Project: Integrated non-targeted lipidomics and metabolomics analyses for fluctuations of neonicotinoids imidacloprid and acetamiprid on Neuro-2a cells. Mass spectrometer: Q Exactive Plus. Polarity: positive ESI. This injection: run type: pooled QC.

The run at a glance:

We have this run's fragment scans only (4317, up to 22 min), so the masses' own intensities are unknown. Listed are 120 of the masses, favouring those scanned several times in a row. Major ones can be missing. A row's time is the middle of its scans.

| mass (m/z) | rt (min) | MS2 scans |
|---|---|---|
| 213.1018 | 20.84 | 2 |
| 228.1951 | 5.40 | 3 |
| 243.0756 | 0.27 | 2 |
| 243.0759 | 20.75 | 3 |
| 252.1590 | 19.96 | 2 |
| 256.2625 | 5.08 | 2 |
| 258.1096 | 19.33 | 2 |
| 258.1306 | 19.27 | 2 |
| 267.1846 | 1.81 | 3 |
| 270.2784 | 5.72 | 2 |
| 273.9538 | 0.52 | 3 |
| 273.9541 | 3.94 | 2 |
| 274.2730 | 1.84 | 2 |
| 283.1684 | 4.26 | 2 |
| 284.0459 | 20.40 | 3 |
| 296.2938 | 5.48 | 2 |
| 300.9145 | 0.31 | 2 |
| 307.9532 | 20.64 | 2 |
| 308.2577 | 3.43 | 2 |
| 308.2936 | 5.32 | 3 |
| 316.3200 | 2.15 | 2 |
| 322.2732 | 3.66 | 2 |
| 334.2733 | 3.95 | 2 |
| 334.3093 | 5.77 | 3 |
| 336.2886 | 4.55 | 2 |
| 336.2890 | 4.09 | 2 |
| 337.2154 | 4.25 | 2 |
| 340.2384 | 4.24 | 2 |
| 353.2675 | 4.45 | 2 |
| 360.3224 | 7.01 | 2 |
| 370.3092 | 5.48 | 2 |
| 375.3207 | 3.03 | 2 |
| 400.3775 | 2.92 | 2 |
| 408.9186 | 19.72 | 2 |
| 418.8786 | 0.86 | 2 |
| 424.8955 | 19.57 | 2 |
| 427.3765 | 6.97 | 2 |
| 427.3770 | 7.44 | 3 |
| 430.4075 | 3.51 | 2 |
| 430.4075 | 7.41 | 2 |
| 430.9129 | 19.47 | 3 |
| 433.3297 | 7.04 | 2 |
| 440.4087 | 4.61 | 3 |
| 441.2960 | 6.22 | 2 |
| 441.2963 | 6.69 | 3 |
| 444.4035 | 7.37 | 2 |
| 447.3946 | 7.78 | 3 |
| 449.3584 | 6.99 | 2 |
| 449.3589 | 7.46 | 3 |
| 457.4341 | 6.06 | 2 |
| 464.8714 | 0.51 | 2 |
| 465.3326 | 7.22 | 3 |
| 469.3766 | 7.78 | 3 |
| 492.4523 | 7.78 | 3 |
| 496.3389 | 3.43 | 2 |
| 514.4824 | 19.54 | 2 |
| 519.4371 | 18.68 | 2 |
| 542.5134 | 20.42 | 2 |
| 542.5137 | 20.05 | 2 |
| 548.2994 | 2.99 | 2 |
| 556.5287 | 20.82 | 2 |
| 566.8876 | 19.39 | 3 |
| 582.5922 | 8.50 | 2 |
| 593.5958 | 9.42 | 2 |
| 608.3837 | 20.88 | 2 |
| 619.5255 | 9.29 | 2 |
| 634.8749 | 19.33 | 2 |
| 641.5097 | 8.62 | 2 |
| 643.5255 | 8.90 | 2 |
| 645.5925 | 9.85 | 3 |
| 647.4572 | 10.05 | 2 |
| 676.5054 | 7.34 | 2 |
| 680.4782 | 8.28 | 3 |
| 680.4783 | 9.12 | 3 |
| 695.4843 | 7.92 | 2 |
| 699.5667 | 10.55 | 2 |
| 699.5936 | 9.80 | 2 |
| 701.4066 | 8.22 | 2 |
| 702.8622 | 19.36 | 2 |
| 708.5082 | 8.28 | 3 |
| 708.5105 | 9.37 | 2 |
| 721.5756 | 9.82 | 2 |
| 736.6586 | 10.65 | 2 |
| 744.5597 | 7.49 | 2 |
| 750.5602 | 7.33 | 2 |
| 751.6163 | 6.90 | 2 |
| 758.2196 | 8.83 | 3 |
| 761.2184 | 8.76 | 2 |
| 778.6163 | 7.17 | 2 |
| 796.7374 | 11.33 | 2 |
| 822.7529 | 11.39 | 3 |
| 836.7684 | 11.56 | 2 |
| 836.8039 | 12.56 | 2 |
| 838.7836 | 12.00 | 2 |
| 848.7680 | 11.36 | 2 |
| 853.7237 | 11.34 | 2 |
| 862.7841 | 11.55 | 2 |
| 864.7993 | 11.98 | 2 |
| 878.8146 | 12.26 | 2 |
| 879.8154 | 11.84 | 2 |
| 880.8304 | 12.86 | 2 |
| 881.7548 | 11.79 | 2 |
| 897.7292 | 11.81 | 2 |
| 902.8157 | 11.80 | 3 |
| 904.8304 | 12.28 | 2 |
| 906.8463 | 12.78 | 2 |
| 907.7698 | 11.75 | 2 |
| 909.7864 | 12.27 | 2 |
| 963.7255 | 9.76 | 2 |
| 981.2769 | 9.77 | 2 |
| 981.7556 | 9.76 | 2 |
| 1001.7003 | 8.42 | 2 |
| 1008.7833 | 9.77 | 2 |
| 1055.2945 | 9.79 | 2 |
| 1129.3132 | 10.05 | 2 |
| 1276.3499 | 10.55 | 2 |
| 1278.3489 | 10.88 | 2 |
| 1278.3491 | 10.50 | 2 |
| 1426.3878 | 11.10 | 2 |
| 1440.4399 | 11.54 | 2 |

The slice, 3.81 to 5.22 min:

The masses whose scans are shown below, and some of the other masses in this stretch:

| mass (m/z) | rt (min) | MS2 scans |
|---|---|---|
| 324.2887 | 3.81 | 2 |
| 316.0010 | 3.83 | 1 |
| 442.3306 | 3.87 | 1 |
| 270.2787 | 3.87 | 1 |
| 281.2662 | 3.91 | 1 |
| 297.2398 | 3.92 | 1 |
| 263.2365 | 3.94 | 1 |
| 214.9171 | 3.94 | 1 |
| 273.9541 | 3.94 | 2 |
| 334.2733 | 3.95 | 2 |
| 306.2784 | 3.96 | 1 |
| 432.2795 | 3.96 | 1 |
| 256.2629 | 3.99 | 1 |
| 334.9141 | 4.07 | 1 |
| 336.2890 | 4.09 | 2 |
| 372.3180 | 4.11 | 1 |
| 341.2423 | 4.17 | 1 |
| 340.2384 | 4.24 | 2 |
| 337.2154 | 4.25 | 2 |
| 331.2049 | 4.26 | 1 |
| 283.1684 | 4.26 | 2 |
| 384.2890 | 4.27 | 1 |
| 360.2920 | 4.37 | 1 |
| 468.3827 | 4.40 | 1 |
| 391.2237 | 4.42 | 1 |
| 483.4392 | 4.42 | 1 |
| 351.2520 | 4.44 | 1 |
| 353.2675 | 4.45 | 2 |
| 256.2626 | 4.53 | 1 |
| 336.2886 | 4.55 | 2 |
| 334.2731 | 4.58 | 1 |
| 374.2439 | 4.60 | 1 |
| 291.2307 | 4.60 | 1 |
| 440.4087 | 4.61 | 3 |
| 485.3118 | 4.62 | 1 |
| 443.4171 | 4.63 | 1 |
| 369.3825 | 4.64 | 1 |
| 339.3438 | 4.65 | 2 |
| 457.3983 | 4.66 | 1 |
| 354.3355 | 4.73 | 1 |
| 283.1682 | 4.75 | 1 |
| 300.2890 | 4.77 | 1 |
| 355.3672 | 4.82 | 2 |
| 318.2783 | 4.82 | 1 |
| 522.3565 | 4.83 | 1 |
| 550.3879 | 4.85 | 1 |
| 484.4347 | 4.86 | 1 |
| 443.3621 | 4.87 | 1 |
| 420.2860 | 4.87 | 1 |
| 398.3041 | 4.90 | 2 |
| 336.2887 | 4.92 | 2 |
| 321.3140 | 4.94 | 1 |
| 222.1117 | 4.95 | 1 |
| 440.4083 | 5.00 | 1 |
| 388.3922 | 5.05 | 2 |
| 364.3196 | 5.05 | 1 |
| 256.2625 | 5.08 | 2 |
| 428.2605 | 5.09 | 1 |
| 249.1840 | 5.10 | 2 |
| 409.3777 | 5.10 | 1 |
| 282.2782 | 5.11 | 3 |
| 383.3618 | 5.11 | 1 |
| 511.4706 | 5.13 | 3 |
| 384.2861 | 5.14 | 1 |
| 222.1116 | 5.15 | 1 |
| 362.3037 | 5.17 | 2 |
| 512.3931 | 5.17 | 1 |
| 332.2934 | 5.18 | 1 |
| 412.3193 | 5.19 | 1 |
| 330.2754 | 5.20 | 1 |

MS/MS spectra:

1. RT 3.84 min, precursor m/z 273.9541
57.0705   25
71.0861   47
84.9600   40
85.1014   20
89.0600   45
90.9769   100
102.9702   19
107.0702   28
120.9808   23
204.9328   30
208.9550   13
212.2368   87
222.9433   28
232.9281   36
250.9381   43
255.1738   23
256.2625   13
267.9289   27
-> Likely inorganic or metal-containing ion.

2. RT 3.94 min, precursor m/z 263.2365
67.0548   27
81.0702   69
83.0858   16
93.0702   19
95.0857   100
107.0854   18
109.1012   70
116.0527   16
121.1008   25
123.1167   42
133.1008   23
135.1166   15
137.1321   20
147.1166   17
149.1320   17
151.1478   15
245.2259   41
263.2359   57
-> The ion is C18H31O+.
Peaks: 263.2359 = precursor; 245.2259 = C18H29+ (loss of H2O); 151.1478 = C11H19+ (loss of C7H12O); 149.1320 = C11H17+ (loss of C7H14O); 147.1166 = C11H15+ (loss of C7H16O); 137.1321 = C10H17+ (loss of C8H14O); 135.1166 = C10H15+ (loss of C8H16O); 133.1008 = C10H13+ (loss of C8H18O); 109.1012 = C8H13+ (loss of C10H18O); 107.0854 = C8H11+ (loss of C10H20O); 95.0857 = C7H11+ (loss of C11H20O); 93.0702 = C7H9+ (loss of C11H22O); 83.0858 = C6H11+ (loss of C12H20O); 81.0702 = C6H9+ (loss of C12H22O); 67.0548 = C5H7+ (loss of C13H24O)

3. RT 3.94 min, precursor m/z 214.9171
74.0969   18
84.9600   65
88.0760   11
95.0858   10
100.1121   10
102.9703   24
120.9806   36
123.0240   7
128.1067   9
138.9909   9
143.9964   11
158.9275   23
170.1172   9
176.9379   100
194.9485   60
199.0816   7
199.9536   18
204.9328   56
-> No confident formula. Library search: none.

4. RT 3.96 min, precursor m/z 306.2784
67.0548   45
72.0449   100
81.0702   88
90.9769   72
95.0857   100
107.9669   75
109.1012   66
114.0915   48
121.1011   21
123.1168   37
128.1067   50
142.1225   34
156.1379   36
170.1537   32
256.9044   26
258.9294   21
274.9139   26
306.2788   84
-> Tentatively the lipid FA 18:3 amide of dimethylamine (C20H35NO, [M+H]+).
Peaks: 306.2788 = precursor; 170.1537 = C10H20NO+ (loss of C10H16); 156.1379 = C9H18NO+ (loss of C11H18); 142.1225 = C8H16NO+ (loss of C12H20); 128.1067 = C7H14NO+ (loss of C13H22); 114.0915 = C6H12NO+ (loss of C14H24); 109.1012 = C8H13+ (loss of C12H23NO); 95.0857 = C7H11+; 81.0702 = C6H9+; 72.0449 = C3H6NO+; 67.0548 = C5H7+

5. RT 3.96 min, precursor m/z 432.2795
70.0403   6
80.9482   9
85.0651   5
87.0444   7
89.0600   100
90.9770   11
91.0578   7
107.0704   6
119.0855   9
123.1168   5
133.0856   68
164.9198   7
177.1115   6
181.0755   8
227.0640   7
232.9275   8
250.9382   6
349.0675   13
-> Likely Nonaethylene glycol, OCCOCCOCCOCCOCCOCCOCCOCCOCCO (C18H38O10, [M+NH4]+). Class: Organooxygen compounds. This scan alone may not settle the call.
Ranked candidates for C18H38O10 [M+NH4]+: Nonaethylene glycol, OCCOCCOCCOCCOCCOCCOCCOCCOCCO, p=74%; not listed, p=26%
Peaks: 177.1115 = C8H17O4+ (*CCOCCOCCOCCO); 133.0856 = C6H13O3+ (*CCOCCOCCO); 119.0855 = C9H11+; 107.0704 = C4H11O3+ (*OCCOCCO); 89.0600 = C4H9O2+ (*CCOCCO); 87.0444 = C4H7O2+; 85.0651 = C5H9O+

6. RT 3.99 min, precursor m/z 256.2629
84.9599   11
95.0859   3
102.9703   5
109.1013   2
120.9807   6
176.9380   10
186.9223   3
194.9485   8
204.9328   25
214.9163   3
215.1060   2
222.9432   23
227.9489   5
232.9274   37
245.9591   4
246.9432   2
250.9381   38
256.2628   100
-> No confident formula. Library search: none.

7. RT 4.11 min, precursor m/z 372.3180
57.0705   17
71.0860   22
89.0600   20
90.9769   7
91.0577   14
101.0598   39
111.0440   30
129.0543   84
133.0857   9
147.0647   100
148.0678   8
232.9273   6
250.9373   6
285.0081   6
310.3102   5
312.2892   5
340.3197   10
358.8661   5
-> Small ions: 133.0857 C6H13O3+, 129.0543 C6H9O3+, 111.0440 C6H7O2+, 101.0598 C5H9O2+, 89.0600 C4H9O2+, 71.0860 C5H11+. No confident formula. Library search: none.

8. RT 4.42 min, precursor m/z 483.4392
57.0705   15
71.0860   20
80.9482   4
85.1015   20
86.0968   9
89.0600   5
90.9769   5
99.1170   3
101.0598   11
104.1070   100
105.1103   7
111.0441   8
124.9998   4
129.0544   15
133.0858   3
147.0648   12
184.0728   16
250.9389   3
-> Small ions: 129.0544 C6H9O3+, 111.0441 C6H7O2+, 104.1070 C5H14NO+, 101.0598 C5H9O2+, 89.0600 C4H9O2+, 86.0968 C5H12N+, 85.1015 C6H13+, 71.0860 C5H11+. No confident formula. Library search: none.

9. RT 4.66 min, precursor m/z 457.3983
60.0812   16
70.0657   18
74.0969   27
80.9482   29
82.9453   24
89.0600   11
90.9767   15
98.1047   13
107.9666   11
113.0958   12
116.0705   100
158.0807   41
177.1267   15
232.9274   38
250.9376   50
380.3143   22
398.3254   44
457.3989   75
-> Mass differences fit C3H9N to 398.3254. Small ions: 158.0807 C7H12NO3+, 116.0705 C5H10NO2+, 113.0958 C7H13O+, 89.0600 C4H9O2+, 74.0969 C4H12N+, 60.0812 C3H10N+. No confident formula. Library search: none.

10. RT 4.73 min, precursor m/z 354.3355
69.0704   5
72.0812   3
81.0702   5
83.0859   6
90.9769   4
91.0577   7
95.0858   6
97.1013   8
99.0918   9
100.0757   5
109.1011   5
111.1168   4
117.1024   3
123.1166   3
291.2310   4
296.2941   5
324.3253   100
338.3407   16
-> The ion is C22H44NO2+.
Peaks: 324.3253 = C21H42NO+ (loss of CH2O); 296.2941 = C19H38NO+ (loss of C3H6O); 111.1168 = C8H15+; 109.1011 = C8H13+; 97.1013 = C7H13+; 95.0858 = C7H11+; 83.0859 = C6H11+; 81.0702 = C6H9+; 69.0704 = C5H9+

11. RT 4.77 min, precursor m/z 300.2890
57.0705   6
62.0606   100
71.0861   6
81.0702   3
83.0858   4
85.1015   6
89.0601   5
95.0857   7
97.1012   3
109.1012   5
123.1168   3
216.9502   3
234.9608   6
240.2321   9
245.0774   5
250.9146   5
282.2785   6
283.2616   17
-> The ion is C18H38NO2+. Class: Organonitrogen compounds.
Peaks: 282.2785 = C18H36NO+ (loss of H2O); 240.2321 = C15H30NO+ (loss of C3H8O); 109.1012 = C8H13+; 95.0857 = C7H11+; 85.1015 = C6H13+; 71.0861 = C5H11+; 62.0606 = C2H8NO+; 57.0705 = C4H9+

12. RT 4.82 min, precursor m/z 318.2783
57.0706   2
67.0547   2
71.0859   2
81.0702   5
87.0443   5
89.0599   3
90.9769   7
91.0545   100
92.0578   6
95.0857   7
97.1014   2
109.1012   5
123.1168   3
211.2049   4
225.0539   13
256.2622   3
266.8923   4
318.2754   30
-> The ion is C21H36NO+.
Peaks: 318.2754 = precursor; 211.2049 = C14H27O+ (loss of C7H9N); 109.1012 = C8H13+; 95.0857 = C7H11+; 91.0545 = C7H7+; 81.0702 = C6H9+

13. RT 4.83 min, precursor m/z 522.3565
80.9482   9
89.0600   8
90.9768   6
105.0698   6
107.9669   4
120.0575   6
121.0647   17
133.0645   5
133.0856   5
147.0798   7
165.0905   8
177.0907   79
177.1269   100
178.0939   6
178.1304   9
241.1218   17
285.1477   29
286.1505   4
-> C33H48NO4+; most likely C33H44O4 as [M+NH4]+. No structure assigned.
Ranked candidates for C33H44O4 [M+NH4]+: Cc1cc(Cc2cc(C)cc(C(C)(C)C)c2O)c(OCCO)c(Cc2cc(C)cc(C(C)(C)C)c2O)c1 (in silico), p=19%; not listed, p=81%
Peaks: 285.1477 = C18H21O3+; 241.1218 = C16H17O2+; 177.1269 = C12H17O+; 177.0907 = C11H13O2+; 165.0905 = C10H13O2+; 147.0798 = C10H11O+; 133.0645 = C9H9O+; 121.0647 = C8H9O+; 105.0698 = C8H9+

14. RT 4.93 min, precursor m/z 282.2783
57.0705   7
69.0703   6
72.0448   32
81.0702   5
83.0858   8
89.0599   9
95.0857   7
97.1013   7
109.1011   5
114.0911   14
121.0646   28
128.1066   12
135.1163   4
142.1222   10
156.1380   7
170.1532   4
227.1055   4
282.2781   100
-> The ion is C18H36NO+.
Peaks: 282.2781 = precursor; 170.1532 = C10H20NO+ (loss of C8H16); 156.1380 = C9H18NO+ (loss of C9H18); 142.1222 = C8H16NO+ (loss of C10H20); 135.1163 = C10H15+; 128.1066 = C7H14NO+ (loss of C11H22); 114.0911 = C6H12NO+ (loss of C12H24); 109.1011 = C8H13+ (loss of C10H23NO); 97.1013 = C7H13+ (loss of C11H23NO); 95.0857 = C7H11+ (loss of C11H25NO); 83.0858 = C6H11+ (loss of C12H25NO); 81.0702 = C6H9+; 72.0448 = C3H6NO+; 69.0703 = C5H9+; 57.0705 = C4H9+

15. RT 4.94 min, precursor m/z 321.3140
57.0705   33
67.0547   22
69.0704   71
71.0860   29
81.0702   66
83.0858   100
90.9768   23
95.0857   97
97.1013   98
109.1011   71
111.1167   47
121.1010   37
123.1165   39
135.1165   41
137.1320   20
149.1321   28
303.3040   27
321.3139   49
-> The ion is C22H41O+.
Peaks: 321.3139 = precursor; 303.3040 = C22H39+ (loss of H2O); 149.1321 = C11H17+ (loss of C11H24O); 137.1320 = C10H17+ (loss of C12H24O); 135.1165 = C10H15+ (loss of C12H26O); 111.1167 = C8H15+; 109.1011 = C8H13+; 97.1013 = C7H13+; 95.0857 = C7H11+; 83.0858 = C6H11+; 81.0702 = C6H9+; 71.0860 = C5H11+; 69.0704 = C5H9+; 67.0547 = C5H7+; 57.0705 = C4H9+

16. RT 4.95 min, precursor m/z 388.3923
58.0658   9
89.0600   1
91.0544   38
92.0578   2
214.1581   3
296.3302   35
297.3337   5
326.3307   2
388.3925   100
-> [M]+ of C27H50N: N-Benzyldimethylstearyl ammonium, CCCCCCCCCCCCCCCCCC[N+](C)(C)Cc1ccccc1, or an isomer much like it. Class: Benzene and substituted derivatives.
Peaks: 388.3925 = precursor; 296.3302 = C20H42N+ (loss of C7H8); 91.0544 = C7H7+; 58.0658 = C3H8N+

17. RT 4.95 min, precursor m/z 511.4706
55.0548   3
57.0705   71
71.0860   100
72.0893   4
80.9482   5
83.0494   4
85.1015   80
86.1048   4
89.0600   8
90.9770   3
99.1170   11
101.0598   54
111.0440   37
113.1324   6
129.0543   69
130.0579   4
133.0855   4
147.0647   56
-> The ion is C32H63O4+. Class: Fatty Acyls.
Peaks: 147.0647 = C6H11O4+; 129.0543 = C6H9O3+; 113.1324 = C8H17+; 111.0440 = C6H7O2+; 101.0598 = C5H9O2+; 99.1170 = C7H15+; 85.1015 = C6H13+; 83.0494 = C5H7O+; 71.0860 = C5H11+; 57.0705 = C4H9+

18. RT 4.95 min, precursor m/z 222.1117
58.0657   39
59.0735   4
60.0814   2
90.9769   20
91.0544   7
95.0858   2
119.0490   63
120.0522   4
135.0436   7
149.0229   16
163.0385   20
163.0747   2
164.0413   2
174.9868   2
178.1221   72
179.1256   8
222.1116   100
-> The ion is C12H16NO3+.
Ranked candidates for C12H16NO3 [M]+: C[N+](C)(C)CC(=O)c1ccc(C(=O)O)cc1 (in silico), p=9%; C[N+](C)(C)C(C(=O)O)C(=O)c1ccccc1 (in silico), p=7%; not listed, p=84%
Peaks: 222.1116 = precursor; 178.1221 = C11H16NO+ (loss of CO2); 163.0385 = C9H7O3+ (loss of C3H9N); 149.0229 = C8H5O3+ (loss of C4H11N); 135.0436 = C8H7O2+ (loss of C4H9NO); 119.0490 = C8H7O+ (loss of C4H9NO2); 91.0544 = C7H7+ (loss of C5H9NO3); 58.0657 = C3H8N+ (loss of C9H8O3)

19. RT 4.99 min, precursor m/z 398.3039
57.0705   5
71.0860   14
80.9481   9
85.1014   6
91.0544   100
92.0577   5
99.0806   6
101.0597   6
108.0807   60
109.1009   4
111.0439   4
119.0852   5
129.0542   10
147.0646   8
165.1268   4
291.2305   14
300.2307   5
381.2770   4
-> C26H40NO2+; most likely C26H39NO2 as [M+H]+. No structure assigned.
Peaks: 165.1268 = C11H17O+; 119.0852 = C9H11+; 111.0439 = C6H7O2+; 109.1009 = C8H13+; 108.0807 = C7H10N+; 101.0597 = C5H9O2+; 99.0806 = C6H11O+; 91.0544 = C7H7+; 85.1014 = C6H13+; 71.0860 = C5H11+; 57.0705 = C4H9+

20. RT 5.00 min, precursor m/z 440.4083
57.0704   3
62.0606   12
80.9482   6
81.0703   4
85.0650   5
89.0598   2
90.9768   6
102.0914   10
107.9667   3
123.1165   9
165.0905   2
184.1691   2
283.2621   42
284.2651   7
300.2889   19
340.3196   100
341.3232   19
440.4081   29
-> C27H54NO3+; most likely C27H53NO3 as [M+H]+. No structure assigned.

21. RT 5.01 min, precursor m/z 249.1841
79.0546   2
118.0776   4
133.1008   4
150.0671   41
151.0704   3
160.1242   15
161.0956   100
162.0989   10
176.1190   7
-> The ion is C16H25O2+.
Peaks: 161.0956 = C11H13O+ (loss of C5H12O); 160.1242 = C12H16+•; 150.0671 = C9H10O2+•; 133.1008 = C10H13+ (loss of C6H12O2)

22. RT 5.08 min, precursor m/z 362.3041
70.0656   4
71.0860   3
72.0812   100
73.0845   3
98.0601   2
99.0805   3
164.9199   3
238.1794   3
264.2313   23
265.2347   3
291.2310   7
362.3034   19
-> The ion is C23H40NO2+.
Peaks: 362.3034 = precursor; 291.2310 = C19H31O2+ (loss of C4H9N); 264.2313 = C17H30NO+ (loss of C6H10O); 72.0812 = C4H10N+

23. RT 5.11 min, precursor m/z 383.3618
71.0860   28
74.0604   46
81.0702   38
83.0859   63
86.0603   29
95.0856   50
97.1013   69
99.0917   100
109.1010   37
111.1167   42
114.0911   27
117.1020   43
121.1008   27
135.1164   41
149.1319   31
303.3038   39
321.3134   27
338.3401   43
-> Ranked ion formulas (unconfirmed): C23H47N2O2+ 0.73. If right, neutral C23H46N2O2, [M+H]+. Under C23H47N2O2+: fragments: 303.3038 C22H39+, 149.1319 C11H17+, 135.1164 C10H15+, 117.1020 C5H13N2O+, 114.0911 C6H12NO+, 111.1167 C8H15+, 109.1010 C8H13+, 99.0917 C5H11N2+, 97.1013 C7H13+, 95.0856 C7H11+, 86.0603 C4H8NO+, 83.0859 C6H11+, 81.0702 C6H9+, 74.0604 C3H8NO+, 71.0860 C5H11+. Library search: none.

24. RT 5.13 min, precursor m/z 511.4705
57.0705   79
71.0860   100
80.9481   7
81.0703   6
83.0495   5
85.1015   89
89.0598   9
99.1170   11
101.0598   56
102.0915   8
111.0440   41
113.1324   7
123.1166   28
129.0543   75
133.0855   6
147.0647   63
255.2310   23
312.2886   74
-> The ion is C32H63O4+.
Peaks: 255.2310 = C16H31O2+; 147.0647 = C6H11O4+; 129.0543 = C6H9O3+; 113.1324 = C8H17+; 111.0440 = C6H7O2+; 101.0598 = C5H9O2+; 99.1170 = C7H15+; 85.1015 = C6H13+; 83.0495 = C5H7O+; 81.0703 = C6H9+; 71.0860 = C5H11+; 57.0705 = C4H9+

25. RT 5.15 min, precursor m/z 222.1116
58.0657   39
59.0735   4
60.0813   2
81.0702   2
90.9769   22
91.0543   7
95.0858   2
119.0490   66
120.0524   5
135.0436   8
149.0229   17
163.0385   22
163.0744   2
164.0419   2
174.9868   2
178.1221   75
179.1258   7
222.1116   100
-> The ion is C12H16NO3+.
Ranked candidates for C12H16NO3 [M]+: C[N+](C)(C)CC(=O)c1ccc(C(=O)O)cc1 (in silico), p=9%; C[N+](C)(C)C(C(=O)O)C(=O)c1ccccc1 (in silico), p=7%; not listed, p=84%
Peaks: 222.1116 = precursor; 178.1221 = C11H16NO+ (loss of CO2); 163.0385 = C9H7O3+ (loss of C3H9N); 149.0229 = C8H5O3+ (loss of C4H11N); 135.0436 = C8H7O2+ (loss of C4H9NO); 119.0490 = C8H7O+ (loss of C4H9NO2); 91.0543 = C7H7+ (loss of C5H9NO3); 58.0657 = C3H8N+ (loss of C9H8O3)

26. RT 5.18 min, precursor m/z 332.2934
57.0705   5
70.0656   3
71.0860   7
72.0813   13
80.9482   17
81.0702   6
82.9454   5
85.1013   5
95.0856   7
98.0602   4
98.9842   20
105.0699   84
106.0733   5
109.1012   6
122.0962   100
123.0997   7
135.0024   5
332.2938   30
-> C22H38NO+; most likely C22H37NO as [M+H]+. No structure assigned.
Peaks: 332.2938 = precursor; 122.0962 = C8H12N+; 109.1012 = C8H13+; 105.0699 = C8H9+; 95.0856 = C7H11+; 85.1013 = C6H13+; 81.0702 = C6H9+; 72.0813 = C4H10N+; 71.0860 = C5H11+; 57.0705 = C4H9+

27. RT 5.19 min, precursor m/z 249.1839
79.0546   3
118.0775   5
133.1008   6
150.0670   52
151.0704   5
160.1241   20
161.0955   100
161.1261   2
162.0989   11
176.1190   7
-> The ion is C16H25O2+.
Peaks: 161.0955 = C11H13O+ (loss of C5H12O); 160.1241 = C12H16+•; 150.0670 = C9H10O2+•; 133.1008 = C10H13+ (loss of C6H12O2)

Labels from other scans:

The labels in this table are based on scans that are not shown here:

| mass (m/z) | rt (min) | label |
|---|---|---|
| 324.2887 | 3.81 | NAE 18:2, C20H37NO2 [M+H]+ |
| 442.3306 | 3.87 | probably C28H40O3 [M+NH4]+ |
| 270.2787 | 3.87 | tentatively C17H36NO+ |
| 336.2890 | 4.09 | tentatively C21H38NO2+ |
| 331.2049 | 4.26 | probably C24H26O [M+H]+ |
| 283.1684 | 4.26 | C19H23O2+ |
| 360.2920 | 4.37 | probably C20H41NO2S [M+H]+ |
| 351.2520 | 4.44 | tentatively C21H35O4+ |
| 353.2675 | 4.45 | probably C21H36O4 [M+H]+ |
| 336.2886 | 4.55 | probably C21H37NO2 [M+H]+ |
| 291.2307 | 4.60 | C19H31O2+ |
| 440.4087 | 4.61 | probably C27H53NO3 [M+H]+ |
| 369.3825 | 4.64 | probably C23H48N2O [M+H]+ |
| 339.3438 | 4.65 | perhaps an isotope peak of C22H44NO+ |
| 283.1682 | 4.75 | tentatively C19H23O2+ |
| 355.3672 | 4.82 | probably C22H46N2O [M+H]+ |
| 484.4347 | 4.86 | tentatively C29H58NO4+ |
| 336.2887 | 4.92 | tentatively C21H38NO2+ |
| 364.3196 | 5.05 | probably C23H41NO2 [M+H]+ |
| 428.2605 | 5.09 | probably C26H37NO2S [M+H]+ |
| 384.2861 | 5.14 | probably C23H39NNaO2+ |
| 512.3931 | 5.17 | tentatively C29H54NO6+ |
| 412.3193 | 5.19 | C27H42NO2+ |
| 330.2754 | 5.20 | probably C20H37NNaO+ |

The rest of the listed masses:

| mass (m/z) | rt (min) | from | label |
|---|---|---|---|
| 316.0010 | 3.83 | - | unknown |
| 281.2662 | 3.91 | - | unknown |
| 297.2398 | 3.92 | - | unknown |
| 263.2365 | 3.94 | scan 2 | C18H31O+ |
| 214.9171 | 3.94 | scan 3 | unknown |
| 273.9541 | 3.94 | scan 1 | probably an inorganic or metal-containing ion |
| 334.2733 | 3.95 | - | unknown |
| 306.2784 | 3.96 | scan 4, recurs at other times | tentatively FA 18:3 amide of dimethylamine, C20H35NO [M+H]+ (perhaps background, or a peak's tail) |
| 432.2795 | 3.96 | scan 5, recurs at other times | likely Nonaethylene glycol, C18H38O10 [M+NH4]+, usually a lab contaminant (perhaps background, or a peak's tail) |
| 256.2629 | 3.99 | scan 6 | unknown |
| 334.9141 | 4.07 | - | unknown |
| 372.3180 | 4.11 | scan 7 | unknown |
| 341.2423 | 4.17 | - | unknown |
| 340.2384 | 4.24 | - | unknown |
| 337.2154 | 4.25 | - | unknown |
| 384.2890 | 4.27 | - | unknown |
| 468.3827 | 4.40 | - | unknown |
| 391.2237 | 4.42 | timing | probably [M+K]+ of the molecule that gives 353.2675 (C21H36O4) |
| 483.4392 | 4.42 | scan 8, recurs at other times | unknown (perhaps background, or a peak's tail) |
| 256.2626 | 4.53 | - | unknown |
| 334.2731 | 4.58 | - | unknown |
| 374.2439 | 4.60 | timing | probably [M+K]+ of the molecule that gives 336.2886 (C21H37NO2) |
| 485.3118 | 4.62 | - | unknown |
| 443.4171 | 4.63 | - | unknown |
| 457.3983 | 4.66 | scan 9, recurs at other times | unknown (perhaps background, or a peak's tail) |
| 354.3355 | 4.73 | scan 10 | C22H44NO2+ |
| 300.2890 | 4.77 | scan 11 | C18H38NO2+ |
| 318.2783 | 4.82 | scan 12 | C21H36NO+ |
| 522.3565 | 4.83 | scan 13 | probably C33H44O4 [M+NH4]+ |
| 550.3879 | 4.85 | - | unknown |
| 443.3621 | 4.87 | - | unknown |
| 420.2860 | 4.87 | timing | probably [M+Na]+ of the molecule that gives 398.3041 (C26H39NO2) |
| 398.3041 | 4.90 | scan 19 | probably C26H39NO2 [M+H]+ |
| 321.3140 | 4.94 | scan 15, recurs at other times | C22H41O+ (perhaps background, or a peak's tail) |
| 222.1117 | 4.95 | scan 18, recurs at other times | C12H16NO3+ (perhaps background, or a peak's tail) |
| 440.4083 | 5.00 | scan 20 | probably C27H53NO3 [M+H]+ |
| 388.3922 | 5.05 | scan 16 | N-Benzyldimethylstearyl ammonium or an isomer, C27H50N [M]+, usually a lab contaminant |
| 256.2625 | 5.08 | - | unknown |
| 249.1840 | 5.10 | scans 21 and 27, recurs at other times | C16H25O2+ (perhaps background, or a peak's tail) |
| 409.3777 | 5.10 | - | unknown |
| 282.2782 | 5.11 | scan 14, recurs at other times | C18H36NO+ (perhaps background, or a peak's tail) |
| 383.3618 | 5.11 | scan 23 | unknown |
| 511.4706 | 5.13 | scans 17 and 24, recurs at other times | C32H63O4+ (perhaps background, or a peak's tail) |
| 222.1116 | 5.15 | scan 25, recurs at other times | C12H16NO3+ (perhaps background, or a peak's tail) |
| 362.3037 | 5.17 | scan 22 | C23H40NO2+ |
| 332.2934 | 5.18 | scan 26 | probably C22H37NO [M+H]+ |

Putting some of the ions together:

- At 4.45 min, 2 masses probably come from one molecule, C21H36O4: 353.2675 [M+H]+ and 391.2237 [M+K]+.
- At 4.55 min, 2 masses probably come from one molecule, C21H37NO2: 336.2886 [M+H]+ and 374.2439 [M+K]+.
- At 4.90 min, 2 masses probably come from one molecule, C26H39NO2: 398.3041 [M+H]+ and 420.2860 [M+Na]+.